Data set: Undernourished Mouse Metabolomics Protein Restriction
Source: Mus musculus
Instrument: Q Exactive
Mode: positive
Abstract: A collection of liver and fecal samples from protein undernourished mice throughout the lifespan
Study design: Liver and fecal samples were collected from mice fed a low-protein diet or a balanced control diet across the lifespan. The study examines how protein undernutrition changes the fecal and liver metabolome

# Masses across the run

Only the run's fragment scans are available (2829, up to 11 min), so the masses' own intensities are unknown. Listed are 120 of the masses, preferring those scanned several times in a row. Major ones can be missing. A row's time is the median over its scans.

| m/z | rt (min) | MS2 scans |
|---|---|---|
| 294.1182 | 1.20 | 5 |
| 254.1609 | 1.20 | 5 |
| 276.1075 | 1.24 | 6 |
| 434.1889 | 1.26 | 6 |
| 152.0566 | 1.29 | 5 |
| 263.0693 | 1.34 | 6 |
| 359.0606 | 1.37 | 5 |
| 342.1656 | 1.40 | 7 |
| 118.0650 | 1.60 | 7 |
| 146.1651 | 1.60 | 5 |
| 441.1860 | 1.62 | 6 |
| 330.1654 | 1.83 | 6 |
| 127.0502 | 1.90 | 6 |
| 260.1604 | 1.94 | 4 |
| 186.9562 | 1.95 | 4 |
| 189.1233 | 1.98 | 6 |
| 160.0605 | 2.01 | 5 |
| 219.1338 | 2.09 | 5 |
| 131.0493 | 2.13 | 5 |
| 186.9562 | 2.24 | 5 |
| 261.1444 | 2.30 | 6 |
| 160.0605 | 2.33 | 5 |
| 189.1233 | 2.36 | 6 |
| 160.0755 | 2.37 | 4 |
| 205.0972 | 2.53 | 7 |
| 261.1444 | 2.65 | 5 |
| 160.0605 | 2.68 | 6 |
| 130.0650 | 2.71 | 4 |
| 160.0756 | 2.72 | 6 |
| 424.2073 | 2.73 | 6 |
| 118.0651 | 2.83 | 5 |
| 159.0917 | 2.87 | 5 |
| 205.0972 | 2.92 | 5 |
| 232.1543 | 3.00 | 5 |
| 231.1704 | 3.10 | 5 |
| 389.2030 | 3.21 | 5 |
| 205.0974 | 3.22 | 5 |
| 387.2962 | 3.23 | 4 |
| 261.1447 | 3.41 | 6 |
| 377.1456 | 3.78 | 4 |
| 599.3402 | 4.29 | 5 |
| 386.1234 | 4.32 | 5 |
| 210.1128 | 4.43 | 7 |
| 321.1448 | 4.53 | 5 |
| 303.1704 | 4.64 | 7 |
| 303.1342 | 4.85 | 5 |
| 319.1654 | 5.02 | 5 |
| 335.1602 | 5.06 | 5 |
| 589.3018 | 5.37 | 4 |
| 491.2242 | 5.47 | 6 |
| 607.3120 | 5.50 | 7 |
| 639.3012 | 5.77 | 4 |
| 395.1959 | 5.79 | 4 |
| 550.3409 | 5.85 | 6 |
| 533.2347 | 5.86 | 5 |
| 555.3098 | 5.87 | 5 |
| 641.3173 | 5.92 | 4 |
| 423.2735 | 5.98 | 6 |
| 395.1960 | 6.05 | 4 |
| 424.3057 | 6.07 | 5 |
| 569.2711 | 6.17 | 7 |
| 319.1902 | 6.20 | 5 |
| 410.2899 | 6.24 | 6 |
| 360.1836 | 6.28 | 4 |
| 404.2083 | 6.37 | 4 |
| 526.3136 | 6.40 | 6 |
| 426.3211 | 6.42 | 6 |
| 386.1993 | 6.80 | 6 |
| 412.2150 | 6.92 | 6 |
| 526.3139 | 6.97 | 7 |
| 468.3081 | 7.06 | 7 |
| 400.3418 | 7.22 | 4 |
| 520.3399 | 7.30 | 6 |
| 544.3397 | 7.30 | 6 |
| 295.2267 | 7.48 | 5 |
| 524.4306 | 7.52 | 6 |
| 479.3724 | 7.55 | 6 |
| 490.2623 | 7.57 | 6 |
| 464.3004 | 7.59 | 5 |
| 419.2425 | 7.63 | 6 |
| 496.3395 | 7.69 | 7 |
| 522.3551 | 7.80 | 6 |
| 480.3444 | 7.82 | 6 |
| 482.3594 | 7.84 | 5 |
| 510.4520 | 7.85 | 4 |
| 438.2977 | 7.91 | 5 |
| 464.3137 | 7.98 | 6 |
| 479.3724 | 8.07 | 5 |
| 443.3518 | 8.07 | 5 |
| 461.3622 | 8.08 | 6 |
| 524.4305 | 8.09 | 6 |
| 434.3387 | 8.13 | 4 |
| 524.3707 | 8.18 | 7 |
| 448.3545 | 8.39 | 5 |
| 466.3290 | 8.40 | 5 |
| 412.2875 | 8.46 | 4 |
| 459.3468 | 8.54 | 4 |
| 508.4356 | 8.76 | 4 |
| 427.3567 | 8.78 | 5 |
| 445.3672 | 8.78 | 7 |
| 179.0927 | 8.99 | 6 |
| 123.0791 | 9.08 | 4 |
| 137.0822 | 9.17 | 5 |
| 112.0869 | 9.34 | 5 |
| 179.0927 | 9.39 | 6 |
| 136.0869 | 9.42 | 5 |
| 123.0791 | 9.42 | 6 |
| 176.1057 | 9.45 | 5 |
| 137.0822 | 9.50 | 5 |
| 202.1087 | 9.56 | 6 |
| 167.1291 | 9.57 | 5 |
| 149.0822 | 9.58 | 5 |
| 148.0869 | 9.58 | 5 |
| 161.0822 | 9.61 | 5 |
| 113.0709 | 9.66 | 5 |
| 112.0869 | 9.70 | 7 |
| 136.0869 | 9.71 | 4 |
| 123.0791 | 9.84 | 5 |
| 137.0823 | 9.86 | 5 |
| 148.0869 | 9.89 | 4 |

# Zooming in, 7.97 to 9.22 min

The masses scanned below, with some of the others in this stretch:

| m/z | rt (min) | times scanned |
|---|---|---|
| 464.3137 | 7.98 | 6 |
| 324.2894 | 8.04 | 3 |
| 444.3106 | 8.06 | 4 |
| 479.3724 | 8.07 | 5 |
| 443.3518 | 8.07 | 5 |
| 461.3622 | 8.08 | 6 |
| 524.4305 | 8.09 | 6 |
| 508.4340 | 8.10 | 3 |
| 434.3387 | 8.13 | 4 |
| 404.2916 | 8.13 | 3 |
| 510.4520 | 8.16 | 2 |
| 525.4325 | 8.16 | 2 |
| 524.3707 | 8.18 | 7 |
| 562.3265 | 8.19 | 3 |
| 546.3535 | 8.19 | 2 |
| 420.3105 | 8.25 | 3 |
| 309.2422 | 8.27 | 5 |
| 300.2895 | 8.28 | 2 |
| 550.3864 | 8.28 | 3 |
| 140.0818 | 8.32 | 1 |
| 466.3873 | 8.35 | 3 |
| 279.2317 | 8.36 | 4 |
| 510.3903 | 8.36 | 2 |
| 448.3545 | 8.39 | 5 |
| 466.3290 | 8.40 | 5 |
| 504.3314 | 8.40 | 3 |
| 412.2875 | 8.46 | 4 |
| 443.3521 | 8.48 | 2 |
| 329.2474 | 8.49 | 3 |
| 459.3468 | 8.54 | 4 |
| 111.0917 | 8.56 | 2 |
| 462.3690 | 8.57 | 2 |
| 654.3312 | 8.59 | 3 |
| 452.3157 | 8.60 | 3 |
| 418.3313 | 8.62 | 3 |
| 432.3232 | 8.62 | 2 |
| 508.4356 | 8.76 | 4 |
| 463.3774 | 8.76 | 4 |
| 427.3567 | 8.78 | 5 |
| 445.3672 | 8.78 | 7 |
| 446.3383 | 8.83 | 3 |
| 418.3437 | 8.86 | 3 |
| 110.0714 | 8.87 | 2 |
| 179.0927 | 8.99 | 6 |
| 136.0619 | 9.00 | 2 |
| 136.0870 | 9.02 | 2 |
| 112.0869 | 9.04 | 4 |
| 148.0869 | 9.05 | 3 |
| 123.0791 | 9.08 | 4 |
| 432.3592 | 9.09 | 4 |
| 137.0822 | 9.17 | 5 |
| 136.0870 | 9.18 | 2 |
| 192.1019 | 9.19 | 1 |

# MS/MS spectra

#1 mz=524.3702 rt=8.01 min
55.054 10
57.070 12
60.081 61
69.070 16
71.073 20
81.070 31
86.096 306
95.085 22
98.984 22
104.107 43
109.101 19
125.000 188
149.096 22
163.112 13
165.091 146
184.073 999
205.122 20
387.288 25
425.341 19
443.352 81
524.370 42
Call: [M+H]+ of LPC 18:0, C26H54NO7P (rule-based lipid annotation).
Assigned peaks:
- 60.081 C3H10N+
- 86.096 C5H12N+
- 104.107 C5H14NO+
- 125.000 C2H6O4P+
- 165.091 C10H13O2+
- 184.073 C5H15NO4P+
- 524.370 C26H55NO7P+ precursor

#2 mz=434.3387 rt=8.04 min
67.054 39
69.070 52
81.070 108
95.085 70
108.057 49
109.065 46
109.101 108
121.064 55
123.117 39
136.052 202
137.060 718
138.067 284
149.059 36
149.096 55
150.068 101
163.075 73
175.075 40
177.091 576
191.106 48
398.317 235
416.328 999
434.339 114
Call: Losses from the precursor: H2O to 416.328, 2 H2O to 398.317. Formula candidates: C25H44N3O3+ 0.64. If right, neutral C25H43N3O3, [M+H]+. Assuming C25H44N3O3+: fragments: 416.328 C25H42N3O2+, 398.317 C25H40N3O+, 191.106 C12H15O2+, 177.091 C11H13O2+, 175.075 C11H11O2+, 163.075 C10H11O2+, 149.096 C10H13O+, 137.060 C8H9O2+, 121.064 C8H9O+, 109.101 C8H13+, 109.065 C7H9O+, 95.085 C7H11+, 81.070 C6H9+, 69.070 C5H9+.

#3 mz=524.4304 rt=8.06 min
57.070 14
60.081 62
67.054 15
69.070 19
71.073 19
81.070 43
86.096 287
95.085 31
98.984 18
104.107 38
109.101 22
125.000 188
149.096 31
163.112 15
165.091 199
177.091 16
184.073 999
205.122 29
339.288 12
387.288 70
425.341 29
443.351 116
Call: Fragments with one fitting formula: 86.096 C5H12N+, 60.081 C3H10N+.

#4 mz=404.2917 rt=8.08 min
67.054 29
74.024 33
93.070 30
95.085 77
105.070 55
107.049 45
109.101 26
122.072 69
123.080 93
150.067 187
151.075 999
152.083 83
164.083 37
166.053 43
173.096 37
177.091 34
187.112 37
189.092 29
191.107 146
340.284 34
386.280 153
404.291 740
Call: Fragments with one fitting formula: 123.080 C8H11O+, 105.070 C8H9+, 95.085 C7H11+. Formula candidates: C21H43NO4P+ 0.47; C23H38N3O3+ 0.40.

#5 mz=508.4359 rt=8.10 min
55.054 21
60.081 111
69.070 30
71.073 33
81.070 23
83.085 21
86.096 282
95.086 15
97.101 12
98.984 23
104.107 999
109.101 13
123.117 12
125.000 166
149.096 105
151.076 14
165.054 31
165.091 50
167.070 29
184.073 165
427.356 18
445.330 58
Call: Tentative composition C31H58NO4+. (p = 0.89). Likely class: Prenol lipids. A better scan would help confirm this.
Assigned peaks:
- 149.096 C10H13O+
- 165.091 C10H13O2+

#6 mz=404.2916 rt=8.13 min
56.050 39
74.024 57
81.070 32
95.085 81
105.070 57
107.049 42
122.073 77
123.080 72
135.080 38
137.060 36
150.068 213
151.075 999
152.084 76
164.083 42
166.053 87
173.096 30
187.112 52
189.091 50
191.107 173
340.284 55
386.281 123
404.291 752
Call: Losses from the precursor: H2O to 386.281. Fragments with one fitting formula: 123.080 C8H11O+, 105.070 C8H9+, 95.085 C7H11+, 74.024 C2H4NO2+. Formula candidates: C23H38N3O3+ 0.44; C21H43NO4P+ 0.41.

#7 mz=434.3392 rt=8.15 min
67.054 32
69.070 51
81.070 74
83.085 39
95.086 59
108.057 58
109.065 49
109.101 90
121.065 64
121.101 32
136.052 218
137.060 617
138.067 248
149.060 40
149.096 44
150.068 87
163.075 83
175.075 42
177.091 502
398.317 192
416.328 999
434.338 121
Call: Losses from the precursor: H2O to 416.328, 2 H2O to 398.317. Formula candidates: C25H44N3O3+ 0.54. If right, neutral C25H43N3O3, [M+H]+. Assuming C25H44N3O3+: fragments: 416.328 C25H42N3O2+, 398.317 C25H40N3O+, 177.091 C11H13O2+, 175.075 C11H11O2+, 163.075 C10H11O2+, 149.096 C10H13O+, 137.060 C8H9O2+, 121.065 C8H9O+, 109.101 C8H13+, 109.065 C7H9O+, 95.086 C7H11+, 81.070 C6H9+, 69.070 C5H9+.

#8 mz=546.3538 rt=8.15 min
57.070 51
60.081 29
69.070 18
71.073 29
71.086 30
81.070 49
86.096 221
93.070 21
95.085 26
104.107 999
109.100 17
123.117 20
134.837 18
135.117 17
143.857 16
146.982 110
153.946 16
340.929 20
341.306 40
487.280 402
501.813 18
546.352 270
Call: Appears at about the same time as scan 1, and the two masses fit one molecule, C26H54NO7P, as [M+H]+ there and [M+Na]+ here. So this ion is probably C26H54NNaO7P+.
Assigned peaks:
- 57.070 C4H9+
- 81.070 C6H9+
- 86.096 C5H12N+
- 104.107 C5H14NO+
- 146.982 C2H5NaO4P+
- 487.280 C23H45NaO7P+ (loss of C3H9N)
- 546.352 C26H54NNaO7P+ precursor

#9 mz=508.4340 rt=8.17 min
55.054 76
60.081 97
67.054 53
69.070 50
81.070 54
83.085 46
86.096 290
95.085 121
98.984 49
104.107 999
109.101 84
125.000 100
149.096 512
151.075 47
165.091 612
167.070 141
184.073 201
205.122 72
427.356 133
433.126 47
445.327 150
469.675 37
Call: Tentative composition C31H58NO4+. A better scan would help confirm this. (p = 0.89).
Assigned peaks:
- 55.054 C4H7+
- 67.054 C5H7+
- 69.070 C5H9+
- 81.070 C6H9+
- 83.085 C6H11+
- 95.085 C7H11+
- 109.101 C8H13+
- 149.096 C10H13O+
- 151.075 C9H11O2+
- 165.091 C10H13O2+
- 167.070 C9H11O3+
- 205.122 C13H17O2+
- 427.356 C29H47O2+

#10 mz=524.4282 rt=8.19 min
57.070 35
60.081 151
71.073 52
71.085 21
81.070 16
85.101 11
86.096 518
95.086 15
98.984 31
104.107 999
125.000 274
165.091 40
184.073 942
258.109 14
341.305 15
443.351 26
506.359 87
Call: Fragments with one fitting formula: 104.107 C5H14NO+, 86.096 C5H12N+, 60.081 C3H10N+. Commonly read as 104.107 (choline), though other structures fit. Formula candidates: C29H59NNaO5+ 0.12.

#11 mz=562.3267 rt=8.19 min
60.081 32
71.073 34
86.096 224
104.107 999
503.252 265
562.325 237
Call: Comes out with scan 1, and together they fit one molecule, C26H54NO7P, as [M+H]+ there and [M+K]+ here. Tentatively the lipid LPC 18:0 (C26H54NO7P, [M+K]+). (p = 0.56).
Assigned peaks:
- 86.096 C5H12N+
- 104.107 C5H14NO+
- 503.252 C23H45KO7P+ (loss of C3H9N)
- 562.325 C26H54KNO7P+ precursor

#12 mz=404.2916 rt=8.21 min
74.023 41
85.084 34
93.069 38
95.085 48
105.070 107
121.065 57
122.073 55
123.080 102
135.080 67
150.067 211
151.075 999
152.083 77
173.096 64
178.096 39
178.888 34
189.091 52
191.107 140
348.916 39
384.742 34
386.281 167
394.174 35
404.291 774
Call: Losses from the precursor: H2O to 386.281. Formula candidates: C23H38N3O3+ 0.66. If right, neutral C23H37N3O3, [M+H]+. Assuming C23H38N3O3+: assigned ions: 386.281 C23H36N3O2+, 191.107 C12H15O2+, 189.091 C12H13O2+, 173.096 C12H13O+, 151.075 C9H11O2+, 135.080 C9H11O+, 123.080 C8H11O+, 121.065 C8H9O+, 105.070 C8H9+, 95.085 C7H11+, 74.023 C2H4NO2+.

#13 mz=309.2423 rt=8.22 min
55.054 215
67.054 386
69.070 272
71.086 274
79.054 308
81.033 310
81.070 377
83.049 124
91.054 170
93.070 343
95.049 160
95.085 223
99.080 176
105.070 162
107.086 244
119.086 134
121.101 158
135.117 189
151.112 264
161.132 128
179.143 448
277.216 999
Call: Likely the lipid FA 18:3;O methyl ester (C19H32O3, [M+H]+). (p = 0.74).
Assigned peaks:
- 55.054 C4H7+
- 67.054 C5H7+
- 69.070 C5H9+
- 71.086 C5H11+
- 79.054 C6H7+
- 81.033 C5H5O+
- 81.070 C6H9+
- 83.049 C5H7O+
- 91.054 C7H7+
- 93.070 C7H9+
- 95.049 C6H7O+
- 95.085 C7H11+
- 99.080 C6H11O+
- 105.070 C8H9+
- 107.086 C8H11+
- 119.086 C9H11+ (loss of C10H22O3)
- 121.101 C9H13+ (loss of C10H20O3)
- 135.117 C10H15+ (loss of C9H18O3)
- 151.112 C10H15O+ (loss of C9H18O2)
- 161.132 C12H17+ (loss of C7H16O3)
- 179.143 C12H19O+ (loss of C7H14O2)
- 277.216 C18H29O2+ (loss of CH4O)

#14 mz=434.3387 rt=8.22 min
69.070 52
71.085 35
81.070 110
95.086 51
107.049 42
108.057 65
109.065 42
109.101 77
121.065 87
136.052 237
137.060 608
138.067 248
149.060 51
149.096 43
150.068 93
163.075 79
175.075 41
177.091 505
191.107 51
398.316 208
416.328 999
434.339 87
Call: Losses from the precursor: H2O to 416.328, 2 H2O to 398.316. Formula candidates: C25H44N3O3+ 0.60. If right, neutral C25H43N3O3, [M+H]+. Assuming C25H44N3O3+: fragment formulas: 416.328 C25H42N3O2+, 398.316 C25H40N3O+, 191.107 C12H15O2+, 177.091 C11H13O2+, 175.075 C11H11O2+, 163.075 C10H11O2+, 149.096 C10H13O+, 149.060 C9H9O2+, 137.060 C8H9O2+, 121.065 C8H9O+, 109.101 C8H13+, 109.065 C7H9O+, 107.049 C7H7O+, 95.086 C7H11+, 81.070 C6H9+, 69.070 C5H9+.

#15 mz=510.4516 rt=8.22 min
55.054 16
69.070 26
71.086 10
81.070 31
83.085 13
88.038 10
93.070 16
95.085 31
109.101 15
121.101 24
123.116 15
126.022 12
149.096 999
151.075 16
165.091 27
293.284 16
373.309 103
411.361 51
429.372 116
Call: Tentative composition C31H60NO4+. A better scan would help confirm this. (p = 0.67).
Assigned peaks:
- 149.096 C10H13O+
- 411.361 C29H47O+
- 429.372 C29H49O2+

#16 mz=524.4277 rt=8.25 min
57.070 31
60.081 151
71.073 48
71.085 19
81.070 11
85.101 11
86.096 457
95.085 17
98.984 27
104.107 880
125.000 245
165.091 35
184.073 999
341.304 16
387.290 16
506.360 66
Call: Fragments with one fitting formula: 104.107 C5H14NO+, 86.096 C5H12N+, 60.081 C3H10N+. Commonly read as 104.107 (choline), though other structures fit.

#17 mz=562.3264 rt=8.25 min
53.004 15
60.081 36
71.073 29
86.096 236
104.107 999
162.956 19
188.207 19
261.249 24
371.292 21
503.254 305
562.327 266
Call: This mass peaks at the same time as that of scan 1, and the two masses fit one molecule, C26H54NO7P, as [M+H]+ there and [M+K]+ here. Tentatively the lipid LPC 18:0 (C26H54NO7P, [M+K]+). (p = 0.56).
Assigned peaks:
- 86.096 C5H12N+
- 104.107 C5H14NO+
- 503.254 C23H45KO7P+ (loss of C3H9N)
- 562.327 C26H54KNO7P+ precursor

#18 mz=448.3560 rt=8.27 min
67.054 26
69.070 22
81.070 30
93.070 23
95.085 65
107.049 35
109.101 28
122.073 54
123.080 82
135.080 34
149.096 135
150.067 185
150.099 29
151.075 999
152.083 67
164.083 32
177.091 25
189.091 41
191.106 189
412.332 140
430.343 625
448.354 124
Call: Fragments with one fitting formula: 149.096 C10H13O+, 123.080 C8H11O+, 95.085 C7H11+.

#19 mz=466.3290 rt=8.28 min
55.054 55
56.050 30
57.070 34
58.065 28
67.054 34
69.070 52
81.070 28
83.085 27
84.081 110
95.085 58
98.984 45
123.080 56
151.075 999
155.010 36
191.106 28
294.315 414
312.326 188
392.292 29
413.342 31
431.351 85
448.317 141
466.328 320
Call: Tentatively the lipid LPE O-18:1 (C23H48NO6P, [M+H]+). (p = 0.69).
Assigned peaks:
- 55.054 C4H7+
- 69.070 C5H9+
- 84.081 C5H10N+
- 95.085 C7H11+
- 98.984 H4O4P+
- 123.080 C8H11O+
- 151.075 C9H11O2+
- 294.315 C20H40N+ (loss of C3H9O6P)
- 312.326 C20H42NO+ (loss of C3H7O5P)
- 448.317 C23H47NO5P+ (loss of H2O)
- 466.328 C23H49NO6P+ precursor

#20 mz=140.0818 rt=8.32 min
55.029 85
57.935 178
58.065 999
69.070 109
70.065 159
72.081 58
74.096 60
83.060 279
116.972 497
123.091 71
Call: C6H10N3O+; most likely C6H9N3O as [M+H]+. No structure assigned. (p = 0.73).
Assigned peaks:
- 55.029 C2H3N2+ (loss of C4H7NO)
- 58.065 C3H8N+ (loss of C3H2N2O)
- 69.070 C5H9+ (loss of CHN3O)
- 70.065 C4H8N+ (loss of C2H2N2O)
- 72.081 C4H10N+ (loss of C2N2O)
- 83.060 C4H7N2+ (loss of C2H3NO)

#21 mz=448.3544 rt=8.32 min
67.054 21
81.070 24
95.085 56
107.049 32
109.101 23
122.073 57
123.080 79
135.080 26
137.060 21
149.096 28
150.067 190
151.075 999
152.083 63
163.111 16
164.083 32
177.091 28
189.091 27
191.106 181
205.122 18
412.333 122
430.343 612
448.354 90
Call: Losses from the precursor: H2O to 430.343, 2 H2O to 412.333. Formula candidates: C26H46N3O3+ 0.65. If right, neutral C26H45N3O3, [M+H]+. Assuming C26H46N3O3+: assigned ions: 430.343 C26H44N3O2+, 412.333 C26H42N3O+, 191.106 C12H15O2+, 151.075 C9H11O2+, 123.080 C8H11O+, 95.085 C7H11+.

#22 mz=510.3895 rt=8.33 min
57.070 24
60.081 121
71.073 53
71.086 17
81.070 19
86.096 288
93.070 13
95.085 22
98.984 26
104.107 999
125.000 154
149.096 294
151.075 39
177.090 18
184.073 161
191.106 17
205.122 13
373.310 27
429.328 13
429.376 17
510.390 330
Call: C26H57NO6P+; most likely C26H56NO6P as [M+H]+. No structure assigned. (p = 0.89). Likely class: Glycerophospholipids.
Assigned peaks:
- 60.081 C3H10N+
- 86.096 C5H12N+
- 104.107 C5H14NO+
- 125.000 C2H6O4P+
- 149.096 C10H13O+
- 184.073 C5H15NO4P+
- 510.390 C26H57NO6P+ precursor

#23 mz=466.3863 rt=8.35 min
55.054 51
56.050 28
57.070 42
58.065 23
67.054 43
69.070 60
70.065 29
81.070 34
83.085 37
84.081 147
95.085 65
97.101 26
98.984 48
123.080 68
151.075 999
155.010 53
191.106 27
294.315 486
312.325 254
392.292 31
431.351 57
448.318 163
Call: Fragments with one fitting formula: 123.080 C8H11O+, 95.085 C7H11+, 84.081 C5H10N+, 69.070 C5H9+, 55.054 C4H7+.

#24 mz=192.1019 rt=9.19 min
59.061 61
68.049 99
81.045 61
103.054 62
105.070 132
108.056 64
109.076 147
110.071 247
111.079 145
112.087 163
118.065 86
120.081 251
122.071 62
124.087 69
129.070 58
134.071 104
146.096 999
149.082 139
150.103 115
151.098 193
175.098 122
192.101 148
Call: The ion is C11H14NO2+. A better scan would help confirm this. (p = 0.98).
Assigned peaks:
- 68.049 C4H6N+ (loss of C7H8O2)
- 103.054 C8H7+ (loss of C3H7NO2)
- 105.070 C8H9+ (loss of C3H5NO2)
- 118.065 C8H8N+ (loss of C3H6O2)
- 120.081 C8H10N+ (loss of C3H4O2)
- 129.070 C10H9+ (loss of CH5NO2)
- 146.096 C10H12N+ (loss of CH2O2)
- 192.101 C11H14NO2+ precursor

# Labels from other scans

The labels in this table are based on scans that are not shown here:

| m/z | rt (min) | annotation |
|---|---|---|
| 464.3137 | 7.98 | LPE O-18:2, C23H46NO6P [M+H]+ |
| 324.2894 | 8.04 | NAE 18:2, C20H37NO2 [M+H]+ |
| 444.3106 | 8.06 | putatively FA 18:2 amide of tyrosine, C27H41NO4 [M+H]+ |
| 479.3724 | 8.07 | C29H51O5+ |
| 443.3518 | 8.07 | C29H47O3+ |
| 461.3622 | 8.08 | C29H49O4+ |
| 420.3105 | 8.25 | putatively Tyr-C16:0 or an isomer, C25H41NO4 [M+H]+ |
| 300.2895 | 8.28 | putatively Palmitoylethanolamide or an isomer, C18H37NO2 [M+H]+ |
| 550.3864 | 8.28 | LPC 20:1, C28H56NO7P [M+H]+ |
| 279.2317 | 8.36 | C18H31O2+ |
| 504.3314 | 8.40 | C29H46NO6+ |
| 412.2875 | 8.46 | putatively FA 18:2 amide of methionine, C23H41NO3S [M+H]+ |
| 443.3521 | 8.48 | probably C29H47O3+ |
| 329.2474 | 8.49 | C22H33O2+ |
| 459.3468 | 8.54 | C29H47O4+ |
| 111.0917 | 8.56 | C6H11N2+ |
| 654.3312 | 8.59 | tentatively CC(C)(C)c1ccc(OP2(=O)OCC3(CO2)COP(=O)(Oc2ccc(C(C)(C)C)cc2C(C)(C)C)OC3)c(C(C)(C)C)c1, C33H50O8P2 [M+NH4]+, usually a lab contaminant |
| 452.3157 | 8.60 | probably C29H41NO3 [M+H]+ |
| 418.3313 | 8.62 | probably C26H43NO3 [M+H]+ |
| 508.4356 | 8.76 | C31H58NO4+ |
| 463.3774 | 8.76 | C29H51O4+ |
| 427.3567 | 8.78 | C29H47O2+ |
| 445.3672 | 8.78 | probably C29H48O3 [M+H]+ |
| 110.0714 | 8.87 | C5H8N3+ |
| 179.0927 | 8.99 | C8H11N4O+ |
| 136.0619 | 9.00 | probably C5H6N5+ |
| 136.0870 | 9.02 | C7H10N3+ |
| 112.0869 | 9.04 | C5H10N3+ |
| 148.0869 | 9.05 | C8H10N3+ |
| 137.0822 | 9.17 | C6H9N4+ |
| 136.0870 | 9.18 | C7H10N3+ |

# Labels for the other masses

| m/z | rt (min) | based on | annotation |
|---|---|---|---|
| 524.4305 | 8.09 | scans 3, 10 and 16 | unknown |
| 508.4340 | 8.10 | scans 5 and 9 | tentatively C31H58NO4+ |
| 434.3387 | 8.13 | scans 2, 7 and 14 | unknown |
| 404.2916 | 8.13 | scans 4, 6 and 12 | unknown |
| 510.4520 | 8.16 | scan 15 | tentatively C31H60NO4+ |
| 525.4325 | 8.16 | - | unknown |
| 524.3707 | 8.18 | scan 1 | LPC 18:0, C26H54NO7P [M+H]+ |
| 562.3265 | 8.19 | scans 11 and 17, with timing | probably [M+K]+ of the molecule that gives 524.3707 (LPC 18:0) |
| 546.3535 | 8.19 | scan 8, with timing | probably [M+Na]+ of the molecule that gives 524.3707 (LPC 18:0) |
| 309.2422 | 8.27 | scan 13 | likely FA 18:3;O methyl ester, C19H32O3 [M+H]+ |
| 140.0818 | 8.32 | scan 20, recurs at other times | probably C6H9N3O [M+H]+ (perhaps background, or a peak's tail) |
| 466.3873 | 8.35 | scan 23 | unknown |
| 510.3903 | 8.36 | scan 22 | probably C26H56NO6P [M+H]+ |
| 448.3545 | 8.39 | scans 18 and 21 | unknown |
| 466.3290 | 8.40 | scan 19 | tentatively LPE O-18:1, C23H48NO6P [M+H]+ |
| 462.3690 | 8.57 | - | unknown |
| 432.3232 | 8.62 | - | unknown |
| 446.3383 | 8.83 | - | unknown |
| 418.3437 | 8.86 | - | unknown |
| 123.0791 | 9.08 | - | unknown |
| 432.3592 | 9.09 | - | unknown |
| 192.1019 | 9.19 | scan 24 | probably C11H14NO2+ |

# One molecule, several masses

- At 8.18 min, 3 masses probably come from one molecule, LPC 18:0 (C26H54NO7P): 524.3707 [M+H]+, 546.3535 [M+Na]+ and 562.3265 [M+K]+.